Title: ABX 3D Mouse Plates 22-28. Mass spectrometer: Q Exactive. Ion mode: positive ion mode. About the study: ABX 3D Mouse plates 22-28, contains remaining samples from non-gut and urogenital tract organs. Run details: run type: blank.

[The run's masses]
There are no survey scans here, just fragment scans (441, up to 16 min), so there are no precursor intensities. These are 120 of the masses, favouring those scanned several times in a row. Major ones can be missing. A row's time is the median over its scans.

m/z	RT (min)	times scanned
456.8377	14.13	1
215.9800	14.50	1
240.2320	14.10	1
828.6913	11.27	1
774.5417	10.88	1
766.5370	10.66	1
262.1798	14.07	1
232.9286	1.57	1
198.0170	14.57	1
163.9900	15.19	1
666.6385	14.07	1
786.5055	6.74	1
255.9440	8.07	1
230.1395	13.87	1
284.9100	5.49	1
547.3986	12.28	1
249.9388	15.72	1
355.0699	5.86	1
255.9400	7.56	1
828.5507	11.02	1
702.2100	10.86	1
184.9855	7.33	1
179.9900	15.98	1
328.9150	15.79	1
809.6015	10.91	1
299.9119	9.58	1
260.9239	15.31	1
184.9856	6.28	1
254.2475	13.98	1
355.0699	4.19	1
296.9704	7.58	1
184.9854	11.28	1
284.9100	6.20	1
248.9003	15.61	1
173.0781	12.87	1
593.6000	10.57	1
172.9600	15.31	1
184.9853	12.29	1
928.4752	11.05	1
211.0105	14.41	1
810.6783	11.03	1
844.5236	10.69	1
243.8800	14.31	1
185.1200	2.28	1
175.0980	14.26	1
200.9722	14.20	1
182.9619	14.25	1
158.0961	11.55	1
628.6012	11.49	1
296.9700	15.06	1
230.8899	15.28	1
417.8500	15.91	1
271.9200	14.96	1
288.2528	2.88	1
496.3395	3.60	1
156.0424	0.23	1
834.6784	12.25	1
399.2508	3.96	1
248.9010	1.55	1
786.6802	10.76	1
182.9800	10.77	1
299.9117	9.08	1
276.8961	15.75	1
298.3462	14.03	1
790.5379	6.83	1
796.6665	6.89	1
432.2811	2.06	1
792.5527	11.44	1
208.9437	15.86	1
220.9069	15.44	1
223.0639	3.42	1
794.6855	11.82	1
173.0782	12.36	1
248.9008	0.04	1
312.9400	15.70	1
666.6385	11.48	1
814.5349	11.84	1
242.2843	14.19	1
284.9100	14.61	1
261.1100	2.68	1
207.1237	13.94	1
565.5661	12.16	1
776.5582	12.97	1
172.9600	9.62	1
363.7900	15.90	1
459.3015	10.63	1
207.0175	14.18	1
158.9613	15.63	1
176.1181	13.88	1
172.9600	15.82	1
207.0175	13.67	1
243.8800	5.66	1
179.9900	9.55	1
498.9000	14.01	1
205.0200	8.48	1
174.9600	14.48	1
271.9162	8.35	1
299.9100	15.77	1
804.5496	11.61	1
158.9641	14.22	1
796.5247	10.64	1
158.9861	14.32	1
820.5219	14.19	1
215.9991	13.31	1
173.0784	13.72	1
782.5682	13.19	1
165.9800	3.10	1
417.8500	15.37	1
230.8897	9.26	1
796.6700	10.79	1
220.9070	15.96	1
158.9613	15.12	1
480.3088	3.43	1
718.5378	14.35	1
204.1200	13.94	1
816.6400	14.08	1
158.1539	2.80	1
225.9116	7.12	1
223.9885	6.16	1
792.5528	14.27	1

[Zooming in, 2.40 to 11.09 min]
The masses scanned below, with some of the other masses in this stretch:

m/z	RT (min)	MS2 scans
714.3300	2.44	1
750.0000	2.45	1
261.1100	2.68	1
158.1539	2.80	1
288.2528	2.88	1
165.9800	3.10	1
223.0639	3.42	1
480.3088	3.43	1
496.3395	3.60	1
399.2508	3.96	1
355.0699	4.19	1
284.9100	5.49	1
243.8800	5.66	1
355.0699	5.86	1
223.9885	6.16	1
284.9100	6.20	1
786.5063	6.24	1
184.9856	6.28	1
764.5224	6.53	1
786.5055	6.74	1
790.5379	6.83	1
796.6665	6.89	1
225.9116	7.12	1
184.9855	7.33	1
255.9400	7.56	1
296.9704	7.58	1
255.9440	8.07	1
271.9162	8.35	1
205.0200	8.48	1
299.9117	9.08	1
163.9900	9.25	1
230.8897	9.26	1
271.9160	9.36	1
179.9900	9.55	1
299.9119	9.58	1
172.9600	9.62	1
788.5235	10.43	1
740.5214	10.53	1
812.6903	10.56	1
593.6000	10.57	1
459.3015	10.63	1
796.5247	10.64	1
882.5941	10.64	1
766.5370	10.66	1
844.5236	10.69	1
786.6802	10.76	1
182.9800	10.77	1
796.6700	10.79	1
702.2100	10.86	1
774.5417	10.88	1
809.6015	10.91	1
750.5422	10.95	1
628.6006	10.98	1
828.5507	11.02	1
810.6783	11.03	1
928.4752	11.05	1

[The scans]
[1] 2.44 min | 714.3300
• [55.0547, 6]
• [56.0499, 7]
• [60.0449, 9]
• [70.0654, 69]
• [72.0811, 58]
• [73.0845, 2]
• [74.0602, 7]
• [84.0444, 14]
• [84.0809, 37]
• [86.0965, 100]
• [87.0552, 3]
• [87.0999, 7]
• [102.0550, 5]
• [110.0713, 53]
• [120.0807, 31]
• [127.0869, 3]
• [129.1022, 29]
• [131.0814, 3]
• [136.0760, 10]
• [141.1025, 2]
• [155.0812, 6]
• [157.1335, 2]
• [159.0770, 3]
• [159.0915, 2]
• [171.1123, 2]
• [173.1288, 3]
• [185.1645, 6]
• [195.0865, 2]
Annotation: Unknown.

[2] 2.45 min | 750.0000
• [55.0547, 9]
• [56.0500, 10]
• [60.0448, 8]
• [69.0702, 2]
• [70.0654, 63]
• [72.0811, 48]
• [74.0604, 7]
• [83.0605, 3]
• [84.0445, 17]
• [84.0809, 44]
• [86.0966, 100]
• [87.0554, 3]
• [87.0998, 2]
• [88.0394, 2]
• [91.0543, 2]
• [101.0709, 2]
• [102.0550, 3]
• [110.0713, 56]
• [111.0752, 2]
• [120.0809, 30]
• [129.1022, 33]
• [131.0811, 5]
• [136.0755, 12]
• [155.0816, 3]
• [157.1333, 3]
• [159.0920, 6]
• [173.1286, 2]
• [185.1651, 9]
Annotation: Unassigned.

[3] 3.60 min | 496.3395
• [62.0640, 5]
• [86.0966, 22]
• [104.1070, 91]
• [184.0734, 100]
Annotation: The ion is C24H51NO7P+. Confidence 1.00.
Peak formulas, by exact mass: 86.0966 C5H12N+; 104.1070 C5H14NO+; 184.0734 C5H15NO4P+

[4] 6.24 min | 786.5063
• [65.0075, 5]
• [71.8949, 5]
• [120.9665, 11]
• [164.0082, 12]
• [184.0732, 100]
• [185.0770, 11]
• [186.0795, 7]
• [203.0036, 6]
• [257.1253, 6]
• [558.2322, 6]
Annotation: Ion formula probably C43H74NNaO8P+. Confidence 0.77.
Peak formulas, by exact mass: 164.0082 C2H8NNaO4P+

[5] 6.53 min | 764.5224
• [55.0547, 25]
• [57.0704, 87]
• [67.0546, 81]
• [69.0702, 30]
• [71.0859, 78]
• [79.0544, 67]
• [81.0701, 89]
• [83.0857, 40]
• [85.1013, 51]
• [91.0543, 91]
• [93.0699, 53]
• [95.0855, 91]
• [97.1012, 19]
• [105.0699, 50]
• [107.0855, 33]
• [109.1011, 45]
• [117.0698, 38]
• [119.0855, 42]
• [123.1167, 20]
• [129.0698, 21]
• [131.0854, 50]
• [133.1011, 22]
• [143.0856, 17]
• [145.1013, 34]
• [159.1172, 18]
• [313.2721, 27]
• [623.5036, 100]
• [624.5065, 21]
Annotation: phosphatidylethanolamine; PE 38:6; C43H74NO8P; [M+H]+.
Peak formulas, by exact mass: 55.0547 C4H7+; 57.0704 C4H9+; 67.0546 C5H7+; 69.0702 C5H9+; 71.0859 C5H11+; 79.0544 C6H7+; 81.0701 C6H9+; 83.0857 C6H11+; 85.1013 C6H13+; 91.0543 C7H7+; 93.0699 C7H9+; 95.0855 C7H11+; 97.1012 C7H13+; 105.0699 C8H9+; 107.0855 C8H11+; 109.1011 C8H13+; 117.0698 C9H9+; 119.0855 C9H11+; 123.1167 C9H15+; 129.0698 C10H9+; 131.0854 C10H11+; 133.1011 C10H13+; 143.0856 C11H11+; 145.1013 C11H13+; 159.1172 C12H15+; 313.2721 C19H37O3+; 623.5036 C41H67O4+

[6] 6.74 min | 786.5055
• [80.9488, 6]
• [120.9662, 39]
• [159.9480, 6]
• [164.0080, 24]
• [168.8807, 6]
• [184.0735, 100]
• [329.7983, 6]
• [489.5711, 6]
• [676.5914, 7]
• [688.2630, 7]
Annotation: The ion is C43H74NNaO8P+. Confidence 0.94. Class: Glycerophospholipids. Another ion of the same compound would help confirm this.
Peak formulas, by exact mass: 164.0080 C2H8NNaO4P+

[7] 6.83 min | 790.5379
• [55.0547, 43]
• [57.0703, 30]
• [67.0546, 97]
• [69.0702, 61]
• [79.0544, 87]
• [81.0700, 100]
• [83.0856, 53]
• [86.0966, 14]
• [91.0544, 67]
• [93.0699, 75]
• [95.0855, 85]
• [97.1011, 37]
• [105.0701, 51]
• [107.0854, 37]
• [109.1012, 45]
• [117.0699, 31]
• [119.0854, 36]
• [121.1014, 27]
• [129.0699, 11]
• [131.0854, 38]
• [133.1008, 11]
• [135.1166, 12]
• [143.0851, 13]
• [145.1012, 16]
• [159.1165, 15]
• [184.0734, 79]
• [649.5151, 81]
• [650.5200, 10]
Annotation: The ion is C45H77NO8P+. Confidence 0.99. Class: Glycerophospholipids.
Peak formulas, by exact mass: 55.0547 C4H7+; 57.0703 C4H9+; 67.0546 C5H7+; 69.0702 C5H9+; 79.0544 C6H7+; 81.0700 C6H9+; 83.0856 C6H11+; 86.0966 C5H12N+; 91.0544 C7H7+; 93.0699 C7H9+; 95.0855 C7H11+; 97.1011 C7H13+; 105.0701 C8H9+; 107.0854 C8H11+; 109.1012 C8H13+; 117.0699 C9H9+; 119.0854 C9H11+; 121.1014 C9H13+; 129.0699 C10H9+; 131.0854 C10H11+; 133.1008 C10H13+; 135.1166 C10H15+; 143.0851 C11H11+; 145.1012 C11H13+; 159.1165 C12H15+; 184.0734 C5H15NO4P+

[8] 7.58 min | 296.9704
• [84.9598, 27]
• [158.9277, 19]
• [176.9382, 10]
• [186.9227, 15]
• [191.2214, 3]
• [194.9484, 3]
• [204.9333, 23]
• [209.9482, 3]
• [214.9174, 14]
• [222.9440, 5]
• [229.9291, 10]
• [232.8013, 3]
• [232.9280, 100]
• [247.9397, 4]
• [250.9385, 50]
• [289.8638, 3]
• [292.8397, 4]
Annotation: Reads as inorganic or metal-containing ion. Confidence 0.80.

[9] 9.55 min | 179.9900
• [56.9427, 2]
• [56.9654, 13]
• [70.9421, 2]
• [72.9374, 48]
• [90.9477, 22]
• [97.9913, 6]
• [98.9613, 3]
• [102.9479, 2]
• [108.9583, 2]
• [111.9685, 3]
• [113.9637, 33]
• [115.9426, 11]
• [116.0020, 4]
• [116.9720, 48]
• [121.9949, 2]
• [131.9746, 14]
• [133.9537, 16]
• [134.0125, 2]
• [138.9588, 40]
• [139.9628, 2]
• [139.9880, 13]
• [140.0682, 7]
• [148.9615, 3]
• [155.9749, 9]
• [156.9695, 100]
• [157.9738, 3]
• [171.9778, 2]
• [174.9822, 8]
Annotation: Reads as inorganic or metal-containing ion. Confidence 0.80.

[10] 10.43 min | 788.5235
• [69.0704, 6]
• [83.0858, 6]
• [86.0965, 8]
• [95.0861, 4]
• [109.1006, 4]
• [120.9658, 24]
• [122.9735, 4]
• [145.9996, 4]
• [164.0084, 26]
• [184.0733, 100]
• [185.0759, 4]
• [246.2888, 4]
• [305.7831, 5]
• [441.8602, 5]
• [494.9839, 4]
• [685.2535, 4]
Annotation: The ion is best explained as C45H75NO8P+.
Peak formulas, by exact mass: 69.0704 C5H9+; 83.0858 C6H11+; 86.0965 C5H12N+; 109.1006 C8H13+; 145.9996 C4H5NO3P+; 184.0733 C5H15NO4P+

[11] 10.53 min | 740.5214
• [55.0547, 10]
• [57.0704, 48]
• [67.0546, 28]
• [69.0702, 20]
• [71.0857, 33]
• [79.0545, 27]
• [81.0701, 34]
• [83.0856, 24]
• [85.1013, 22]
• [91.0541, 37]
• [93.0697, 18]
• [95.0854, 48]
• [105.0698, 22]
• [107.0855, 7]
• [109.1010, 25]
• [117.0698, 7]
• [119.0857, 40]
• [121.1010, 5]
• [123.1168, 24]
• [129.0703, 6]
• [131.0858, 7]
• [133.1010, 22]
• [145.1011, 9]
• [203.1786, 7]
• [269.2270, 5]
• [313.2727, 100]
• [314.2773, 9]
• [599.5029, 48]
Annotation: Fragments are those of a phosphatidylethanolamine. Mass fits PE 36:4, C41H74NO8P, as [M+H]+.
Peak formulas, by exact mass: 55.0547 C4H7+; 57.0704 C4H9+; 67.0546 C5H7+; 69.0702 C5H9+; 71.0857 C5H11+; 79.0545 C6H7+; 81.0701 C6H9+; 83.0856 C6H11+; 85.1013 C6H13+; 91.0541 C7H7+; 93.0697 C7H9+; 95.0854 C7H11+; 105.0698 C8H9+; 107.0855 C8H11+; 109.1010 C8H13+; 117.0698 C9H9+; 119.0857 C9H11+; 121.1010 C9H13+; 123.1168 C9H15+; 129.0703 C10H9+; 131.0858 C10H11+; 133.1010 C10H13+; 145.1011 C11H13+; 203.1786 C15H23+; 269.2270 C20H29+; 313.2727 C19H37O3+; 599.5029 C39H67O4+

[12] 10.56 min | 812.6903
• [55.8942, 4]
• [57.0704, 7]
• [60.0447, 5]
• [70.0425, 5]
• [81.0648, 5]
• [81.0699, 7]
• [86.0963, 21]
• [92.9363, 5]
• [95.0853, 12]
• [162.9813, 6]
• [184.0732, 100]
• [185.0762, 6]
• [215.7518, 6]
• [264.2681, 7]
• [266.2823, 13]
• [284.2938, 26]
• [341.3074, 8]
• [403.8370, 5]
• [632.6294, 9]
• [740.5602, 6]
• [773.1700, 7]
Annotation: Unassigned.

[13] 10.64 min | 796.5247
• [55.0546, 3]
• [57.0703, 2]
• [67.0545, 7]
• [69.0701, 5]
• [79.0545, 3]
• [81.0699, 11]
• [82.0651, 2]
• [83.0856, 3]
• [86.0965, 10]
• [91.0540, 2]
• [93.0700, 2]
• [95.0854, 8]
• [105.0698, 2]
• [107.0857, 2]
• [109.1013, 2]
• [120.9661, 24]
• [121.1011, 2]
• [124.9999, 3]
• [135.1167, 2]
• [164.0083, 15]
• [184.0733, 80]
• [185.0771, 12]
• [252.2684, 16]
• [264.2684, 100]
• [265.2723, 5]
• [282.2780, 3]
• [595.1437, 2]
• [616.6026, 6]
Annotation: Unknown.

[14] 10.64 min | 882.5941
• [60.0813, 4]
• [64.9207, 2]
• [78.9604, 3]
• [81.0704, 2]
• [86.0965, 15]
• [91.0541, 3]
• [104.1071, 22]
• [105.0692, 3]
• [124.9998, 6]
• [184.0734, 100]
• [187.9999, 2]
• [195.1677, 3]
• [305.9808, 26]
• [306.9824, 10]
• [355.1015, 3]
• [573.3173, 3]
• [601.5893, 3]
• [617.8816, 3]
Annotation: Not annotated.

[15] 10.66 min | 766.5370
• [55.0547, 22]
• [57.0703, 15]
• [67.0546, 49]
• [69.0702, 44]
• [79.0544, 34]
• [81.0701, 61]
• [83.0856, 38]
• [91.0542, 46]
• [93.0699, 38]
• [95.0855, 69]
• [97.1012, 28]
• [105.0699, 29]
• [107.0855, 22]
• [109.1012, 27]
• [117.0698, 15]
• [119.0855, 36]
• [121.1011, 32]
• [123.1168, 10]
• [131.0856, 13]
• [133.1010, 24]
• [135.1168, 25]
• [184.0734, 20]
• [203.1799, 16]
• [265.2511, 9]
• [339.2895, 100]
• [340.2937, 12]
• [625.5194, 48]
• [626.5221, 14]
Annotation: The ion is C43H77NO8P+. Confidence 0.99. Class: Glycerophospholipids.
Peak formulas, by exact mass: 55.0547 C4H7+; 57.0703 C4H9+; 67.0546 C5H7+; 69.0702 C5H9+; 79.0544 C6H7+; 81.0701 C6H9+; 83.0856 C6H11+; 91.0542 C7H7+; 93.0699 C7H9+; 95.0855 C7H11+; 97.1012 C7H13+; 105.0699 C8H9+; 107.0855 C8H11+; 109.1012 C8H13+; 117.0698 C9H9+; 119.0855 C9H11+; 121.1011 C9H13+; 123.1168 C9H15+; 131.0856 C10H11+; 133.1010 C10H13+; 135.1168 C10H15+; 184.0734 C5H15NO4P+; 203.1799 C15H23+; 265.2511 C18H33O+; 339.2895 C21H39O3+; 625.5194 C41H69O4+

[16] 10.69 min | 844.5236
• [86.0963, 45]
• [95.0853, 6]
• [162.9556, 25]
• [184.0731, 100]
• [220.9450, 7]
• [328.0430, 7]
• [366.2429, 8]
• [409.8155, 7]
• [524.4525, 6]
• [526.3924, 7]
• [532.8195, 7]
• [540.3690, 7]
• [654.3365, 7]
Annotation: No annotation.

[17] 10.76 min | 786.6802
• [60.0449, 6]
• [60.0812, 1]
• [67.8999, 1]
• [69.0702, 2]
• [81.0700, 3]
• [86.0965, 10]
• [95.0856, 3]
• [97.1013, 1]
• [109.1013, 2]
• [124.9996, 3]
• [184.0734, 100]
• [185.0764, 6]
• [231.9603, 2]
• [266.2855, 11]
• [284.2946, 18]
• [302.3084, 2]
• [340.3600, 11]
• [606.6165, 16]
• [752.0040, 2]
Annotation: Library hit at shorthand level: HexCer 40:0;O2 | C46H91NO8 | [M+H]+. Sum composition; the individual chains are not resolved.
Peak formulas, by exact mass: 95.0856 C7H11+; 266.2855 C18H36N+; 284.2946 C18H38NO+; 606.6165 C40H80NO2+

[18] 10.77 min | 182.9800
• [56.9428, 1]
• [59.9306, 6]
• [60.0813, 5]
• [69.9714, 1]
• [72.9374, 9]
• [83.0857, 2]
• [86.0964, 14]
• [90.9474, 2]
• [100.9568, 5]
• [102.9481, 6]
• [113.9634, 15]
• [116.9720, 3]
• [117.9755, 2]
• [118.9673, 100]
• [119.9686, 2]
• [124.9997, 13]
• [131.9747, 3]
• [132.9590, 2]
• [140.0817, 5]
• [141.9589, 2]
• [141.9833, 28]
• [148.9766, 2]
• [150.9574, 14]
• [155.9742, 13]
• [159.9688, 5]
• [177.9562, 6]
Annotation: Reads as inorganic or metal-containing ion. Confidence 0.80.

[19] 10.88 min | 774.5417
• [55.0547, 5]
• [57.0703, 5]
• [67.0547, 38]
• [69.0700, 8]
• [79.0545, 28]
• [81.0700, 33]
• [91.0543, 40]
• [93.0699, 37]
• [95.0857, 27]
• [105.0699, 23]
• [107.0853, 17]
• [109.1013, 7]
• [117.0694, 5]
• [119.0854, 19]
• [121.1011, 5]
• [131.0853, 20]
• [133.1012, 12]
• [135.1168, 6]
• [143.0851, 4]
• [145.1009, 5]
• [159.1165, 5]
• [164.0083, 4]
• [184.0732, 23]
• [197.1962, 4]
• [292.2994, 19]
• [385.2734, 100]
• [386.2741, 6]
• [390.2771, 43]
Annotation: The ion is C45H77NO7P+. Confidence 0.94. Class: Glycerophospholipids.
Peak formulas, by exact mass: 55.0547 C4H7+; 57.0703 C4H9+; 67.0547 C5H7+; 69.0700 C5H9+; 79.0545 C6H7+; 81.0700 C6H9+; 91.0543 C7H7+; 93.0699 C7H9+; 95.0857 C7H11+; 105.0699 C8H9+; 107.0853 C8H11+; 109.1013 C8H13+; 117.0694 C9H9+; 119.0854 C9H11+; 121.1011 C9H13+; 131.0853 C10H11+; 133.1012 C10H13+; 135.1168 C10H15+; 143.0851 C11H11+; 145.1009 C11H13+; 159.1165 C12H15+; 184.0732 C5H15NO4P+; 292.2994 C20H38N+

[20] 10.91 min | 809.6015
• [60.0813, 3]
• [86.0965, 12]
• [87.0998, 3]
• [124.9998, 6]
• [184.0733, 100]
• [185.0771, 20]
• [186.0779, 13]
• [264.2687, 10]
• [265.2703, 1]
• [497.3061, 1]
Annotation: Tentatively the lipid PC 34:1;O2 (C42H82NO10P, [M+NH4]+). Confidence 0.59.
Peak formulas, by exact mass: 86.0965 C5H12N+; 124.9998 C2H6O4P+; 184.0733 C5H15NO4P+; 264.2687 C18H34N+

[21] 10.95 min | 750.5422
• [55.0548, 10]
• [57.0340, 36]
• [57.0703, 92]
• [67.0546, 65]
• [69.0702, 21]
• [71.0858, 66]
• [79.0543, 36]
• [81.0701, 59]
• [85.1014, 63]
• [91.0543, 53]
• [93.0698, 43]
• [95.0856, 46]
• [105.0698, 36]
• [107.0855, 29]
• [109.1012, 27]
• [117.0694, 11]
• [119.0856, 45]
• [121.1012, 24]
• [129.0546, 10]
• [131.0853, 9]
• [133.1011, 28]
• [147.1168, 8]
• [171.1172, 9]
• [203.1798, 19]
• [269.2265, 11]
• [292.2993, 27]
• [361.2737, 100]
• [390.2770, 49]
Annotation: The ion is C43H77NO7P+. Confidence 0.98. Class: Glycerophospholipids.
Peak formulas, by exact mass: 55.0548 C4H7+; 57.0340 C3H5O+; 57.0703 C4H9+; 67.0546 C5H7+; 69.0702 C5H9+; 71.0858 C5H11+; 79.0543 C6H7+; 81.0701 C6H9+; 85.1014 C6H13+; 91.0543 C7H7+; 93.0698 C7H9+; 95.0856 C7H11+; 105.0698 C8H9+; 107.0855 C8H11+; 109.1012 C8H13+; 117.0694 C9H9+; 119.0856 C9H11+; 121.1012 C9H13+; 129.0546 C6H9O3+; 131.0853 C10H11+; 133.1011 C10H13+; 147.1168 C11H15+; 171.1172 C13H15+; 203.1798 C15H23+; 269.2265 C20H29+; 292.2993 C20H38N+; 361.2737 C23H37O3+

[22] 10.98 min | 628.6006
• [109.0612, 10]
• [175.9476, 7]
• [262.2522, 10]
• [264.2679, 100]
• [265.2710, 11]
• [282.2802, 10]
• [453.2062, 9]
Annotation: Fragments are those of a ceramide. Mass fits Cer 18:1;O2/24:2, C42H79NO3, as [M+H-H2O]+.
Peak formulas, by exact mass: 262.2522 C18H32N+; 264.2679 C18H34N+; 282.2802 C18H36NO+

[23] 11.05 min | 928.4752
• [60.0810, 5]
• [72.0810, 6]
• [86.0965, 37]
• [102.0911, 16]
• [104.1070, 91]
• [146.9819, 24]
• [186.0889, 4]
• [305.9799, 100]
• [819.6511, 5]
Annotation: Unassigned.

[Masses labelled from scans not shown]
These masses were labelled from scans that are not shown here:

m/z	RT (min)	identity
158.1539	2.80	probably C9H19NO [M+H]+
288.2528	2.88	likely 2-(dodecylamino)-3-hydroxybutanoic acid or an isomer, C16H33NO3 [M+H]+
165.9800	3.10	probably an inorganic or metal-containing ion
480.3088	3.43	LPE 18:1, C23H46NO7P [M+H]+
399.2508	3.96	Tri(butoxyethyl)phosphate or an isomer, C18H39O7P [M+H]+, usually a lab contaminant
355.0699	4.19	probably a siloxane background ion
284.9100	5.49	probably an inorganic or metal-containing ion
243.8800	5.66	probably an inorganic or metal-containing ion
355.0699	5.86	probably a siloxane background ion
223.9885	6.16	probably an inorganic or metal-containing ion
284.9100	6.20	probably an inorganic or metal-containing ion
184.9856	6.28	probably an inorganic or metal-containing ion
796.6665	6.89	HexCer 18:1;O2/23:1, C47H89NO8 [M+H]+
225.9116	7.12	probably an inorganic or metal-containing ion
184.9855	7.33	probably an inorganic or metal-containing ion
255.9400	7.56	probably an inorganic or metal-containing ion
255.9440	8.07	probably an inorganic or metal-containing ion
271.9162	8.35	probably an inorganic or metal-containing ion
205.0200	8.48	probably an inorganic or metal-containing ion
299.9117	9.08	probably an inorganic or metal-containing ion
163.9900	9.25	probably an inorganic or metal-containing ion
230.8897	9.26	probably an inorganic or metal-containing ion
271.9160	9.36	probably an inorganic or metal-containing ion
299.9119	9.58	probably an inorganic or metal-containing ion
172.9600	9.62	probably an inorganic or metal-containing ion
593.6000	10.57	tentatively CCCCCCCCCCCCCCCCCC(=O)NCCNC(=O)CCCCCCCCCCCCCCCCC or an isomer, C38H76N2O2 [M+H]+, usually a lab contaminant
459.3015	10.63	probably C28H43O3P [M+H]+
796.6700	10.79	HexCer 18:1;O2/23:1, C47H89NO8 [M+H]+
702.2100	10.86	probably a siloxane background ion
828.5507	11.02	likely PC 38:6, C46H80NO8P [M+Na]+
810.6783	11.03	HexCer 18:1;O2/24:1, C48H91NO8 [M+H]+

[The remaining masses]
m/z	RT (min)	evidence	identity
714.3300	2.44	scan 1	unknown
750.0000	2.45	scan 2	unknown
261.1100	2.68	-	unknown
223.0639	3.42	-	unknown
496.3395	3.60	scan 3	C24H51NO7P+
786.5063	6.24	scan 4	tentatively C43H74NNaO8P+
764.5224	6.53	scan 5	PE 38:6, C43H74NO8P [M+H]+
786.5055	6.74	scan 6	probably C43H74NNaO8P+
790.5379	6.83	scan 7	C45H77NO8P+
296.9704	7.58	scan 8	probably an inorganic or metal-containing ion
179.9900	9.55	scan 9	probably an inorganic or metal-containing ion
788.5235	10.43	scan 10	C45H75NO8P+
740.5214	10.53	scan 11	PE 36:4, C41H74NO8P [M+H]+
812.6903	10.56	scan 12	unknown
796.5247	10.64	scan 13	unknown
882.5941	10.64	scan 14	unknown
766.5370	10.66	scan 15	C43H77NO8P+
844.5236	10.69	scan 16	unknown
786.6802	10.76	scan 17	putatively HexCer 40:0;O2, C46H91NO8 [M+H]+
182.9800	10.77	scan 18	probably an inorganic or metal-containing ion
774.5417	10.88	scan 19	C45H77NO7P+
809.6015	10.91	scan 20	tentatively PC 34:1;O2, C42H82NO10P [M+NH4]+
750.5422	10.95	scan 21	C43H77NO7P+
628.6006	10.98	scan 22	Cer 18:1;O2/24:2, C42H79NO3 [M+H-H2O]+
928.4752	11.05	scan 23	unknown